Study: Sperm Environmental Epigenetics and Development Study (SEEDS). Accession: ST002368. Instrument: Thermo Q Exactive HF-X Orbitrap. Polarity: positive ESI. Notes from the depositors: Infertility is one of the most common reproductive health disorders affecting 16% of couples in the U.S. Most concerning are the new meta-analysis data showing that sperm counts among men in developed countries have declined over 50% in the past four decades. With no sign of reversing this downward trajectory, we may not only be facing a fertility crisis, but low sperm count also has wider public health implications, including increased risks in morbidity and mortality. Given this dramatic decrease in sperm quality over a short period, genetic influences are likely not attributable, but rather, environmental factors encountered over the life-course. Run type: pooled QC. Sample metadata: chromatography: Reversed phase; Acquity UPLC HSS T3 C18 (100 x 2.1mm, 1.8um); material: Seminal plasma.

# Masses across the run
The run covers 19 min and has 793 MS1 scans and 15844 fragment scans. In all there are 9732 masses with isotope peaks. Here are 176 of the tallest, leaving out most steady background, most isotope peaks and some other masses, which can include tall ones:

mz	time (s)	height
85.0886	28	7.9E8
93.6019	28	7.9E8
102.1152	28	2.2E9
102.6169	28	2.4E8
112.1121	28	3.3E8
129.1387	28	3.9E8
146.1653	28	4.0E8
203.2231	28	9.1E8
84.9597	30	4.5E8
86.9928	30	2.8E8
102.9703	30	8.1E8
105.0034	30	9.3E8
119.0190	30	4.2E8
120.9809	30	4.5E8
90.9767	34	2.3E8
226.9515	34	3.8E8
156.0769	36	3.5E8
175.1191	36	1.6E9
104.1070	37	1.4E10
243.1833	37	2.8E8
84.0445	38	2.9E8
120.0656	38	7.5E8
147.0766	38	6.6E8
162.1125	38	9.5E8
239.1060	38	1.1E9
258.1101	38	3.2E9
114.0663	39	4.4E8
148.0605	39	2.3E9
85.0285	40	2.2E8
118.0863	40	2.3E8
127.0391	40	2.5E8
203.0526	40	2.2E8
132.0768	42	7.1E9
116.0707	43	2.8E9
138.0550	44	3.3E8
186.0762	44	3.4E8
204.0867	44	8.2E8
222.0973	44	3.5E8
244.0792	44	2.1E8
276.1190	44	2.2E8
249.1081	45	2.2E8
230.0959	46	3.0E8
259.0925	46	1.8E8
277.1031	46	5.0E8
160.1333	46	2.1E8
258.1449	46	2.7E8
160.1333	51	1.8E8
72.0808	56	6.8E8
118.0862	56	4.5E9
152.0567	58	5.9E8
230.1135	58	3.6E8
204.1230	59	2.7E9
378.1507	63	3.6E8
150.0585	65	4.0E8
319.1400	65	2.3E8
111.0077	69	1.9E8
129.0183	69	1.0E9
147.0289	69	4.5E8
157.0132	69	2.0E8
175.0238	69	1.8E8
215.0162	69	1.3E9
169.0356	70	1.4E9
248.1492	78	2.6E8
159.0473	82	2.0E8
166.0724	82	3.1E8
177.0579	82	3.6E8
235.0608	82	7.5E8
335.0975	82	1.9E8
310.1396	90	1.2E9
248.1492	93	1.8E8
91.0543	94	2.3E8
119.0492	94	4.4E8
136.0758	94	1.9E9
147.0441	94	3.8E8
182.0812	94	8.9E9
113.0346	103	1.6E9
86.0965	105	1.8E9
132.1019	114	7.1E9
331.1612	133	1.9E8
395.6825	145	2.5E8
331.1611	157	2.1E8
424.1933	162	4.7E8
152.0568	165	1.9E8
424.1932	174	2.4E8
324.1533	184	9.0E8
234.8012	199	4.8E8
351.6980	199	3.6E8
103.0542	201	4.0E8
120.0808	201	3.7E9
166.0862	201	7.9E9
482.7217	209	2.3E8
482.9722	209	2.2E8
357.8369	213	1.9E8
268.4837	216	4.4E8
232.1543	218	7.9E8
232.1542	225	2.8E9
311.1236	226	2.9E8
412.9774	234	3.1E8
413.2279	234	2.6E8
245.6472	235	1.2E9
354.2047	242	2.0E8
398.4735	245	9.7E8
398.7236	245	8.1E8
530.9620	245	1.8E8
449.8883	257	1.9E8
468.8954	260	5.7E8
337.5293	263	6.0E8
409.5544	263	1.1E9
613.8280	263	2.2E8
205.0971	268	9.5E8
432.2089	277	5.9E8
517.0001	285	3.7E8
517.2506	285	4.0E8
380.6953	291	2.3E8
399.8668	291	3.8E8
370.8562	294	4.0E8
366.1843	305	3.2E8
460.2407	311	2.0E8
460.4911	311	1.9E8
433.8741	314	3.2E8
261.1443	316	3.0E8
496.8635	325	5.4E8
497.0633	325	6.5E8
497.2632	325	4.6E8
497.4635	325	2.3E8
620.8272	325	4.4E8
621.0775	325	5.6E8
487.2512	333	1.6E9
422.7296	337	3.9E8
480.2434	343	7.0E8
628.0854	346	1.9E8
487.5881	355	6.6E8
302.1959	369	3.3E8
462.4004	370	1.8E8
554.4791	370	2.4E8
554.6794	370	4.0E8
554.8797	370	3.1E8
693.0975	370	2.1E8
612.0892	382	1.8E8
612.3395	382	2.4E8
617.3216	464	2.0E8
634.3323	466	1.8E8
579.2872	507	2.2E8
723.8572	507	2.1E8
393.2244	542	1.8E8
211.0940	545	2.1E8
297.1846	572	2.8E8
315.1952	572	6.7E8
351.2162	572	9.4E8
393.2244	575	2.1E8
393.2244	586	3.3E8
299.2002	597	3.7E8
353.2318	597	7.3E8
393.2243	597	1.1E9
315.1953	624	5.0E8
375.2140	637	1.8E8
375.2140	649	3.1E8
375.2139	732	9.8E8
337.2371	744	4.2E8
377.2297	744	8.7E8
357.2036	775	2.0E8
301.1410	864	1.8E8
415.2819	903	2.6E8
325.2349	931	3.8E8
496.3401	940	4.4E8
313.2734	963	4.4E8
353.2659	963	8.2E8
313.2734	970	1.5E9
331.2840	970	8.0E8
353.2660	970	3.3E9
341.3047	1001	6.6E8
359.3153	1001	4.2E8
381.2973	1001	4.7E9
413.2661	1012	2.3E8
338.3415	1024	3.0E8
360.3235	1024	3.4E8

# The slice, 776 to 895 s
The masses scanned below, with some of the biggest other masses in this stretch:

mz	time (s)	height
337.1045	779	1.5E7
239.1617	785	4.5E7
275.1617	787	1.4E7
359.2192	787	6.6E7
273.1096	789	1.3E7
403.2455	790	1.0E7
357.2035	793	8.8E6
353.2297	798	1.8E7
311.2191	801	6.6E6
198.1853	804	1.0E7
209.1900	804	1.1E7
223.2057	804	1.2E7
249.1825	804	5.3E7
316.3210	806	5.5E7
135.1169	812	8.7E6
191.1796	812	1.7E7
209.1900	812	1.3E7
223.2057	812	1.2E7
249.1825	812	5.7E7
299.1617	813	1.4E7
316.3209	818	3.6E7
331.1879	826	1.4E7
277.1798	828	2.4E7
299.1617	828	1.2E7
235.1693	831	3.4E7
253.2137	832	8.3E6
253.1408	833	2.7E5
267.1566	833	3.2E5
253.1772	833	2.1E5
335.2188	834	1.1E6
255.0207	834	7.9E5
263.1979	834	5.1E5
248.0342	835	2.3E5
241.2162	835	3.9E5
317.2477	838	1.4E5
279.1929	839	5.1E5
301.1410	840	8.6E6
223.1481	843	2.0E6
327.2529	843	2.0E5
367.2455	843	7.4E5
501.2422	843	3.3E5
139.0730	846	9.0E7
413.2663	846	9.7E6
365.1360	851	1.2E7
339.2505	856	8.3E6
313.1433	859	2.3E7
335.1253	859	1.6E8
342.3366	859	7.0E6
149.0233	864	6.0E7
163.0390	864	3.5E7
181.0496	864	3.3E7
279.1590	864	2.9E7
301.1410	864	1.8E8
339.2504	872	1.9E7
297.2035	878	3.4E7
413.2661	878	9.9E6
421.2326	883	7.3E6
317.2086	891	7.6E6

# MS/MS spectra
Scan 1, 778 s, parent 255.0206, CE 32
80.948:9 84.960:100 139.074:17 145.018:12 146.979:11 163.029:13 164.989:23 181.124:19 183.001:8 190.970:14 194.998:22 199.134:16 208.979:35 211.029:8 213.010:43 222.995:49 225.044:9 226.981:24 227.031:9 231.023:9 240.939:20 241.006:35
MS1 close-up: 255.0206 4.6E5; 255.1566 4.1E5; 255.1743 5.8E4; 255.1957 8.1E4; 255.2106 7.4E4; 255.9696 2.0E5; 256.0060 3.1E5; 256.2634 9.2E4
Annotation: Likely calcium adduct ion: CaC6H15O6S+. (p = 0.57) The spectrum may be mixed.

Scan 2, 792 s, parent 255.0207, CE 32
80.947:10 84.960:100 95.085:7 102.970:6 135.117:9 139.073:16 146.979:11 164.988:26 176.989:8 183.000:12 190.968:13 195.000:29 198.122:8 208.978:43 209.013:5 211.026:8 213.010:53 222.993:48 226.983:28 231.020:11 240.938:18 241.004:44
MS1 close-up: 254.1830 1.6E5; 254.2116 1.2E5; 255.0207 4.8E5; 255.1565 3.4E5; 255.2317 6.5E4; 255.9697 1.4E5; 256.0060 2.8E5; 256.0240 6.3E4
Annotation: Likely calcium adduct ion: CaC6H15O6S+. (p = 0.57) The spectrum may be mixed.

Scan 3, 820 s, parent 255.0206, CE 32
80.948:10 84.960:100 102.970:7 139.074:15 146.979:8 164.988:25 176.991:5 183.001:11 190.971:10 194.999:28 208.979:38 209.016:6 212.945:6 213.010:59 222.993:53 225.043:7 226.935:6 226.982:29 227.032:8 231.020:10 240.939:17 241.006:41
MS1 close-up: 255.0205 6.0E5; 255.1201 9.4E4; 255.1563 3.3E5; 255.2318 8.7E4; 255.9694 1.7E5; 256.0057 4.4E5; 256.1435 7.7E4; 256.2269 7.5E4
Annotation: Likely calcium adduct ion: CaC6H15O6S+. (p = 0.57) The spectrum may be mixed.

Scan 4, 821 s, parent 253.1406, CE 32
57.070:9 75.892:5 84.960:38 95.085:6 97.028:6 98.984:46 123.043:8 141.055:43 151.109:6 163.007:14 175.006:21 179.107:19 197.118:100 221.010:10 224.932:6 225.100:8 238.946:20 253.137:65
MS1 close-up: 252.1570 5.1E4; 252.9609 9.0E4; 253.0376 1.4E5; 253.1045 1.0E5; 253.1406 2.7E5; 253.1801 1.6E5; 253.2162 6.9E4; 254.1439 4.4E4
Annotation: Fragments with one fitting formula: 57.070 C4H9+. The spectrum may be mixed.

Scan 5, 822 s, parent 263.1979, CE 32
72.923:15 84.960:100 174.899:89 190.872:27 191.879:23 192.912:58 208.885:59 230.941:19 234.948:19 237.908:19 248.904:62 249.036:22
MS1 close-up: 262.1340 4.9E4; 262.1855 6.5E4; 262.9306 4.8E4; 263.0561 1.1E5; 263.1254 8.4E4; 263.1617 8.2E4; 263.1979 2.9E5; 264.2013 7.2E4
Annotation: Likely inorganic or metal-containing ion. (p = 0.80) The spectrum may be mixed.

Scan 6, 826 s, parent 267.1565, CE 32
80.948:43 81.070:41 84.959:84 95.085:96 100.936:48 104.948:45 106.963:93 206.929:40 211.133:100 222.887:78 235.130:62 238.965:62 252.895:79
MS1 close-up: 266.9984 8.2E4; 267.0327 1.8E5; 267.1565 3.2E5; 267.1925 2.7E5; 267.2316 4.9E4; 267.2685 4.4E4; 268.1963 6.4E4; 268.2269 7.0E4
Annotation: Likely inorganic or metal-containing ion. This scan alone may not settle the call. (p = 0.78) The spectrum may be mixed.

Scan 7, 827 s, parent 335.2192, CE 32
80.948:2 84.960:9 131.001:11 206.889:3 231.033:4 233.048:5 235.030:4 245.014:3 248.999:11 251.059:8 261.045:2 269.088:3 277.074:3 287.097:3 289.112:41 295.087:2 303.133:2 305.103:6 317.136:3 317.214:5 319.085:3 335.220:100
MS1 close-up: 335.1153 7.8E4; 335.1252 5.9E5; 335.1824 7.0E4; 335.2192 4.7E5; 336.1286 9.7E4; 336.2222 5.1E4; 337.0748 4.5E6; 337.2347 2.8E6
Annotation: Best ion formula, uncertain: C18H32NaO4+. This scan alone may not settle the call. The spectrum may be mixed.

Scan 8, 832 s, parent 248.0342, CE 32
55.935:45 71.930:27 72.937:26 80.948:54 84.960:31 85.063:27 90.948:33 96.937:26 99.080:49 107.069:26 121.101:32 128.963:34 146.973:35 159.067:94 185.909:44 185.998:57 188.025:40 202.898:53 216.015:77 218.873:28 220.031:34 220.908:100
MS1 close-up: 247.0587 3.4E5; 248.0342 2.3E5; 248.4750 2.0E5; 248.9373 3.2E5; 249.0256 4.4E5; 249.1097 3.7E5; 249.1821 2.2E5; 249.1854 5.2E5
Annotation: Likely inorganic or metal-containing ion. (p = 0.80) The spectrum may be mixed.

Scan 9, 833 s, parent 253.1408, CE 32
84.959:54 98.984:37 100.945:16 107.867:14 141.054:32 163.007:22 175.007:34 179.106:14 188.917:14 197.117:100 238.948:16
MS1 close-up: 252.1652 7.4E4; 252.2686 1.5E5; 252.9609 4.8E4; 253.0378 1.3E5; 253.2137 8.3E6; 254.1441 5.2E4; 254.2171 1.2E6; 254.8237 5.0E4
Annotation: Best ion formula, uncertain: C12H22NaO4+. Another ion of the same compound would help confirm this. The spectrum may be mixed.

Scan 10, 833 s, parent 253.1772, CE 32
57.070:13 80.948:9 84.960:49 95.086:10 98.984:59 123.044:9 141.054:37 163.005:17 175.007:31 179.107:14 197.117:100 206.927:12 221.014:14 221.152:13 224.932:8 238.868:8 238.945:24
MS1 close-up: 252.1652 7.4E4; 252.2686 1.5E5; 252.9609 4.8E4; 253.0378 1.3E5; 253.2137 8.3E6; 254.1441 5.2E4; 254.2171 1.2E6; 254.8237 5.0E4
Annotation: Fragments with one fitting formula: 57.070 C4H9+. The spectrum may be mixed.

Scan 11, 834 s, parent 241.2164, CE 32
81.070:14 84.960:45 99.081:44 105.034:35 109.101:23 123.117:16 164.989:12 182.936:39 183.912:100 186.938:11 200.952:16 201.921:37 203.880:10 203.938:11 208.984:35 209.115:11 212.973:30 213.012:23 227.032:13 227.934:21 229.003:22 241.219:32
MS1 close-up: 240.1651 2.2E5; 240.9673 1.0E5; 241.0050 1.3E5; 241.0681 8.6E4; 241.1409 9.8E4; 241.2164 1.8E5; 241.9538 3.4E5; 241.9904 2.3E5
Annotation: Likely formula C15H28O2 ([M+H]+, ion C15H29O2+). Much of the strong signal is not assigned to this ion. The spectrum may be mixed.

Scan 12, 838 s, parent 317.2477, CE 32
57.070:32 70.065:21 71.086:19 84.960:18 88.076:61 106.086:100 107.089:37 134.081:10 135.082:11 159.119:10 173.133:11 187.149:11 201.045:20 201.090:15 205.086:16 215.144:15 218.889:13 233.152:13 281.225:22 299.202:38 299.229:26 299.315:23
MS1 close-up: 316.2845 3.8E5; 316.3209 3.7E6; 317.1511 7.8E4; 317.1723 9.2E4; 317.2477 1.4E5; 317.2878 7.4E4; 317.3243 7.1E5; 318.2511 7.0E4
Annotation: Fragments with one fitting formula: 106.086 C4H12NO2+, 88.076 C4H10NO+, 71.086 C5H11+, 70.065 C4H8N+, 57.070 C4H9+. The spectrum may be mixed.

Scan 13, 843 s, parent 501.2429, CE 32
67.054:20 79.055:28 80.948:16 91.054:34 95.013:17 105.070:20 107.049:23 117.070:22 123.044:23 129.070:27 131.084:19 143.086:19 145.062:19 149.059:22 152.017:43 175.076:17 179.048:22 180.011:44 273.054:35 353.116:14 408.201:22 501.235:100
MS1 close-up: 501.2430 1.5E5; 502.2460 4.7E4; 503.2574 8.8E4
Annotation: Fragments with one fitting formula: 143.086 C11H11+, 129.070 C10H9+, 123.044 C7H7O2+, 117.070 C9H9+, 107.049 C7H7O+, 105.070 C8H9+, 95.013 C5H3O2+, 91.054 C7H7+, 79.055 C6H7+, 67.054 C5H7+.

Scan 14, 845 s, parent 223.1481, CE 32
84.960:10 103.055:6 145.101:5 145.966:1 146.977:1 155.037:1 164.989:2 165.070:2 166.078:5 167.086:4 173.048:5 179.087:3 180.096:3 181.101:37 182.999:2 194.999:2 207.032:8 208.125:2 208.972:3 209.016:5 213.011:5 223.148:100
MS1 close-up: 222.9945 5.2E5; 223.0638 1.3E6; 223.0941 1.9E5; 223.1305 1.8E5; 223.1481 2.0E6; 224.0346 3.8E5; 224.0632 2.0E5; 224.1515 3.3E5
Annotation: Best ion formula, uncertain: C17H19+. (p = 0.65) The spectrum may be mixed.
Peak formulas, by exact mass:
- 103.055 = C8H7+ (C9H12 lost)
- 145.101 = C11H13+ (C6H6 lost)
- 165.070 = C13H9+ (C4H10 lost)
- 166.078 = C13H10+•
- 167.086 = C13H11+ (C4H8 lost)
- 181.101 = C14H13+ (C3H6 lost)
- 223.148 = C17H19+ precursor

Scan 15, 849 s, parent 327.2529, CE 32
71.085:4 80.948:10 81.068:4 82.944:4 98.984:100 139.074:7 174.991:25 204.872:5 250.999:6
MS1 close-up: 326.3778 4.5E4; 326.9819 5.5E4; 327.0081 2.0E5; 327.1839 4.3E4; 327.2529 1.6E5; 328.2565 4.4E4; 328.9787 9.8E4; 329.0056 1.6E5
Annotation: Best ion formula, uncertain: C19H35O4+. The call may need more than this one scan. The spectrum may be mixed.

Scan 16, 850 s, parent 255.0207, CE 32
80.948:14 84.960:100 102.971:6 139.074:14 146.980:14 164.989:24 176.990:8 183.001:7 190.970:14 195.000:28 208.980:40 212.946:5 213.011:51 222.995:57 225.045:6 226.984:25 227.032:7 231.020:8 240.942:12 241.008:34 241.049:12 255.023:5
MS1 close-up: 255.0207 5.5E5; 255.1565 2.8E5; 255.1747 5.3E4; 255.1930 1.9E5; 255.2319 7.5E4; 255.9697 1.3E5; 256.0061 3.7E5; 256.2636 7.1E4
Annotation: Likely calcium adduct ion: CaC6H15O6S+. (p = 0.57) The spectrum may be mixed.

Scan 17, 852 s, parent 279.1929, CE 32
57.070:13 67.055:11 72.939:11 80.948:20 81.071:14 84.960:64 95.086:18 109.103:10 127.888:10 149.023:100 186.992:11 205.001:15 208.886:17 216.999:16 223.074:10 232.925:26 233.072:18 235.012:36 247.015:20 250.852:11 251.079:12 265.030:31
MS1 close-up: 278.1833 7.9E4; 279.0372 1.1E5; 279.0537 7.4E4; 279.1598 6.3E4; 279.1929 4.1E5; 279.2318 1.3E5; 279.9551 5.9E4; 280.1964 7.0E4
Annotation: Fragments with one fitting formula: 95.086 C7H11+, 57.070 C4H9+. The spectrum may be mixed.

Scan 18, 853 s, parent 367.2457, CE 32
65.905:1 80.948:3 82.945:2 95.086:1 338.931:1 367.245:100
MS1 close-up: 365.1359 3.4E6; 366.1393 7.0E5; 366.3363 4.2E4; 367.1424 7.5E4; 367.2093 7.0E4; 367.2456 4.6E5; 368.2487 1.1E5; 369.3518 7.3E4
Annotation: Ion formula C19H36NaO5+; adduct and structure open. Another ion of the same compound would help confirm this.

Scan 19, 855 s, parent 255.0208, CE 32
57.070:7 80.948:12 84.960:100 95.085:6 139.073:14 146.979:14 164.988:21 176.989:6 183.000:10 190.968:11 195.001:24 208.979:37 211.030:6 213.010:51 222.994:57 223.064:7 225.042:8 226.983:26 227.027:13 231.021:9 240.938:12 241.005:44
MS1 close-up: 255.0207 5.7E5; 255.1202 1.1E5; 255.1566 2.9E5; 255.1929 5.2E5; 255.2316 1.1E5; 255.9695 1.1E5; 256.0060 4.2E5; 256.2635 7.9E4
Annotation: Likely calcium adduct ion: CaC6H15O6S+. (p = 0.57) The spectrum may be mixed.

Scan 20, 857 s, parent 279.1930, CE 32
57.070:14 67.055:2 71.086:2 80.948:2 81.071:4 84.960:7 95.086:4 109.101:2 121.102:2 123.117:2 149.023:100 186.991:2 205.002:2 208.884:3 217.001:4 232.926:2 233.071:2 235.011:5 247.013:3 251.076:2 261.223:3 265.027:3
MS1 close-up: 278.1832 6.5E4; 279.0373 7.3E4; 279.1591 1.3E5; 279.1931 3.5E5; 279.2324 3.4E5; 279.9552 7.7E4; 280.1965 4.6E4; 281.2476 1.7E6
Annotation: Ion formula C15H28NaO3+; adduct and structure open. Another ion of the same compound would help confirm this. The spectrum may be mixed.

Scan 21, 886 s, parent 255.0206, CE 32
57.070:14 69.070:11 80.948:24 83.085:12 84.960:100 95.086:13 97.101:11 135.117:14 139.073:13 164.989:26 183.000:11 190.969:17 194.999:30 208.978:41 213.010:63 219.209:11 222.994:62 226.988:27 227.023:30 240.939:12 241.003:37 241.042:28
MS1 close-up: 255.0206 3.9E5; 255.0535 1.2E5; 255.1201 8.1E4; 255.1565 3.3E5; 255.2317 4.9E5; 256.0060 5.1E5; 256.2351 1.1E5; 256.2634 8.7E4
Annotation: Likely calcium adduct ion: CaC6H15O6S+. (p = 0.57) The spectrum may be mixed.

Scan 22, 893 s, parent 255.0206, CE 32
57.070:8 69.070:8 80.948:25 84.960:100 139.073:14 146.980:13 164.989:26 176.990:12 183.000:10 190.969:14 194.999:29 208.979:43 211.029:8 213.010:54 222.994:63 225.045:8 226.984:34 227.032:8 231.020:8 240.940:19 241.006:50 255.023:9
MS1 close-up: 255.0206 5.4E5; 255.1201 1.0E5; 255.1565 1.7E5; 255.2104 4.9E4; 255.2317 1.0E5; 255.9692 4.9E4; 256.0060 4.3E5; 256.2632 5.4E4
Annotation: Likely calcium adduct ion: CaC6H15O6S+. (p = 0.57)

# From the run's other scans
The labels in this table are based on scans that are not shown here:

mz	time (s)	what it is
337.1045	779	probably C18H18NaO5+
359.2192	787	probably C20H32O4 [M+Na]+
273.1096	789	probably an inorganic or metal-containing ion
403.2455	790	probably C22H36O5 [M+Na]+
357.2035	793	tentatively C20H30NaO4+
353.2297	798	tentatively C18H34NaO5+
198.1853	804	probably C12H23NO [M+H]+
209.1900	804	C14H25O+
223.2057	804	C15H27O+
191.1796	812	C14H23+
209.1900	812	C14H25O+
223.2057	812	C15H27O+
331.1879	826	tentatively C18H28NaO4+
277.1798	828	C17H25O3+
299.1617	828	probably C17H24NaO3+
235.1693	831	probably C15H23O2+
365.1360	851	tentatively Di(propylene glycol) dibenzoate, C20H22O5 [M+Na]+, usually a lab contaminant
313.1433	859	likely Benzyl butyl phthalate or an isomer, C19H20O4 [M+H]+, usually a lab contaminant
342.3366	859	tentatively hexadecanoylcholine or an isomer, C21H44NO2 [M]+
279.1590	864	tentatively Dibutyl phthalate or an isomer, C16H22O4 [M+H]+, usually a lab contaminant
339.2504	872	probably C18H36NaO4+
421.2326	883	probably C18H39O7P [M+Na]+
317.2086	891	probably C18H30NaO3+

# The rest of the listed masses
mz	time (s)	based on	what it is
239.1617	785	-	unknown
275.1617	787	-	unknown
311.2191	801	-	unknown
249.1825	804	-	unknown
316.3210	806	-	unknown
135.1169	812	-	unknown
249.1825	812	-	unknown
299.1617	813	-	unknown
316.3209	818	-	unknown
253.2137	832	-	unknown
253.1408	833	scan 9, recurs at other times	tentatively C12H22NaO4+ (the spectrum may be mixed) (perhaps background, or a peak's tail)
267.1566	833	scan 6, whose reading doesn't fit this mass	unknown
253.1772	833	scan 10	unknown
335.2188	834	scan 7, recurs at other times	tentatively C18H32NaO4+ (the spectrum may be mixed) (perhaps background, or a peak's tail)
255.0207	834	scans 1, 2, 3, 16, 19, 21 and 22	probably a calcium adduct ion
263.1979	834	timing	probably [M+Na]+ of the molecule that gives 241.2162 (C15H28O2)
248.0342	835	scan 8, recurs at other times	probably an inorganic or metal-containing ion (perhaps background, or a peak's tail)
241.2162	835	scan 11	probably C15H28O2 [M+H]+ (the spectrum may be mixed)
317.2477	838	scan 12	unknown
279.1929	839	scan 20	probably C15H28NaO3+ (the spectrum may be mixed)
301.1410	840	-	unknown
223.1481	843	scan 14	tentatively C17H19+ (the spectrum may be mixed)
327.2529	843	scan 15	tentatively C19H35O4+ (the spectrum may be mixed)
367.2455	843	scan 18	probably C19H36NaO5+
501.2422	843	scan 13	unknown
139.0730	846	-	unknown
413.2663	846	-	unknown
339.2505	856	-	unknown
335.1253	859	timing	probably [M+Na]+ of the molecule that gives 313.1433 (likely Benzyl butyl phthalate or an isomer), usually a lab contaminant
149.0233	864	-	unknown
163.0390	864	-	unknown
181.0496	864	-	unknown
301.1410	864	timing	probably [M+Na]+ of the molecule that gives 279.1590 (tentatively Dibutyl phthalate or an isomer), usually a lab contaminant
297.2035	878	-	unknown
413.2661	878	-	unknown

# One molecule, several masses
- At 835 s, 2 masses probably come from one molecule, C15H28O2: 241.2162 [M+H]+ and 263.1979 [M+Na]+.
- At 859 s, 2 masses probably come from one molecule, likely Benzyl butyl phthalate or an isomer (C19H20O4), usually a lab contaminant: 313.1433 [M+H]+ and 335.1253 [M+Na]+.
- At 864 s, 2 masses probably come from one molecule, tentatively Dibutyl phthalate or an isomer (C16H22O4), usually a lab contaminant: 279.1590 [M+H]+ and 301.1410 [M+Na]+.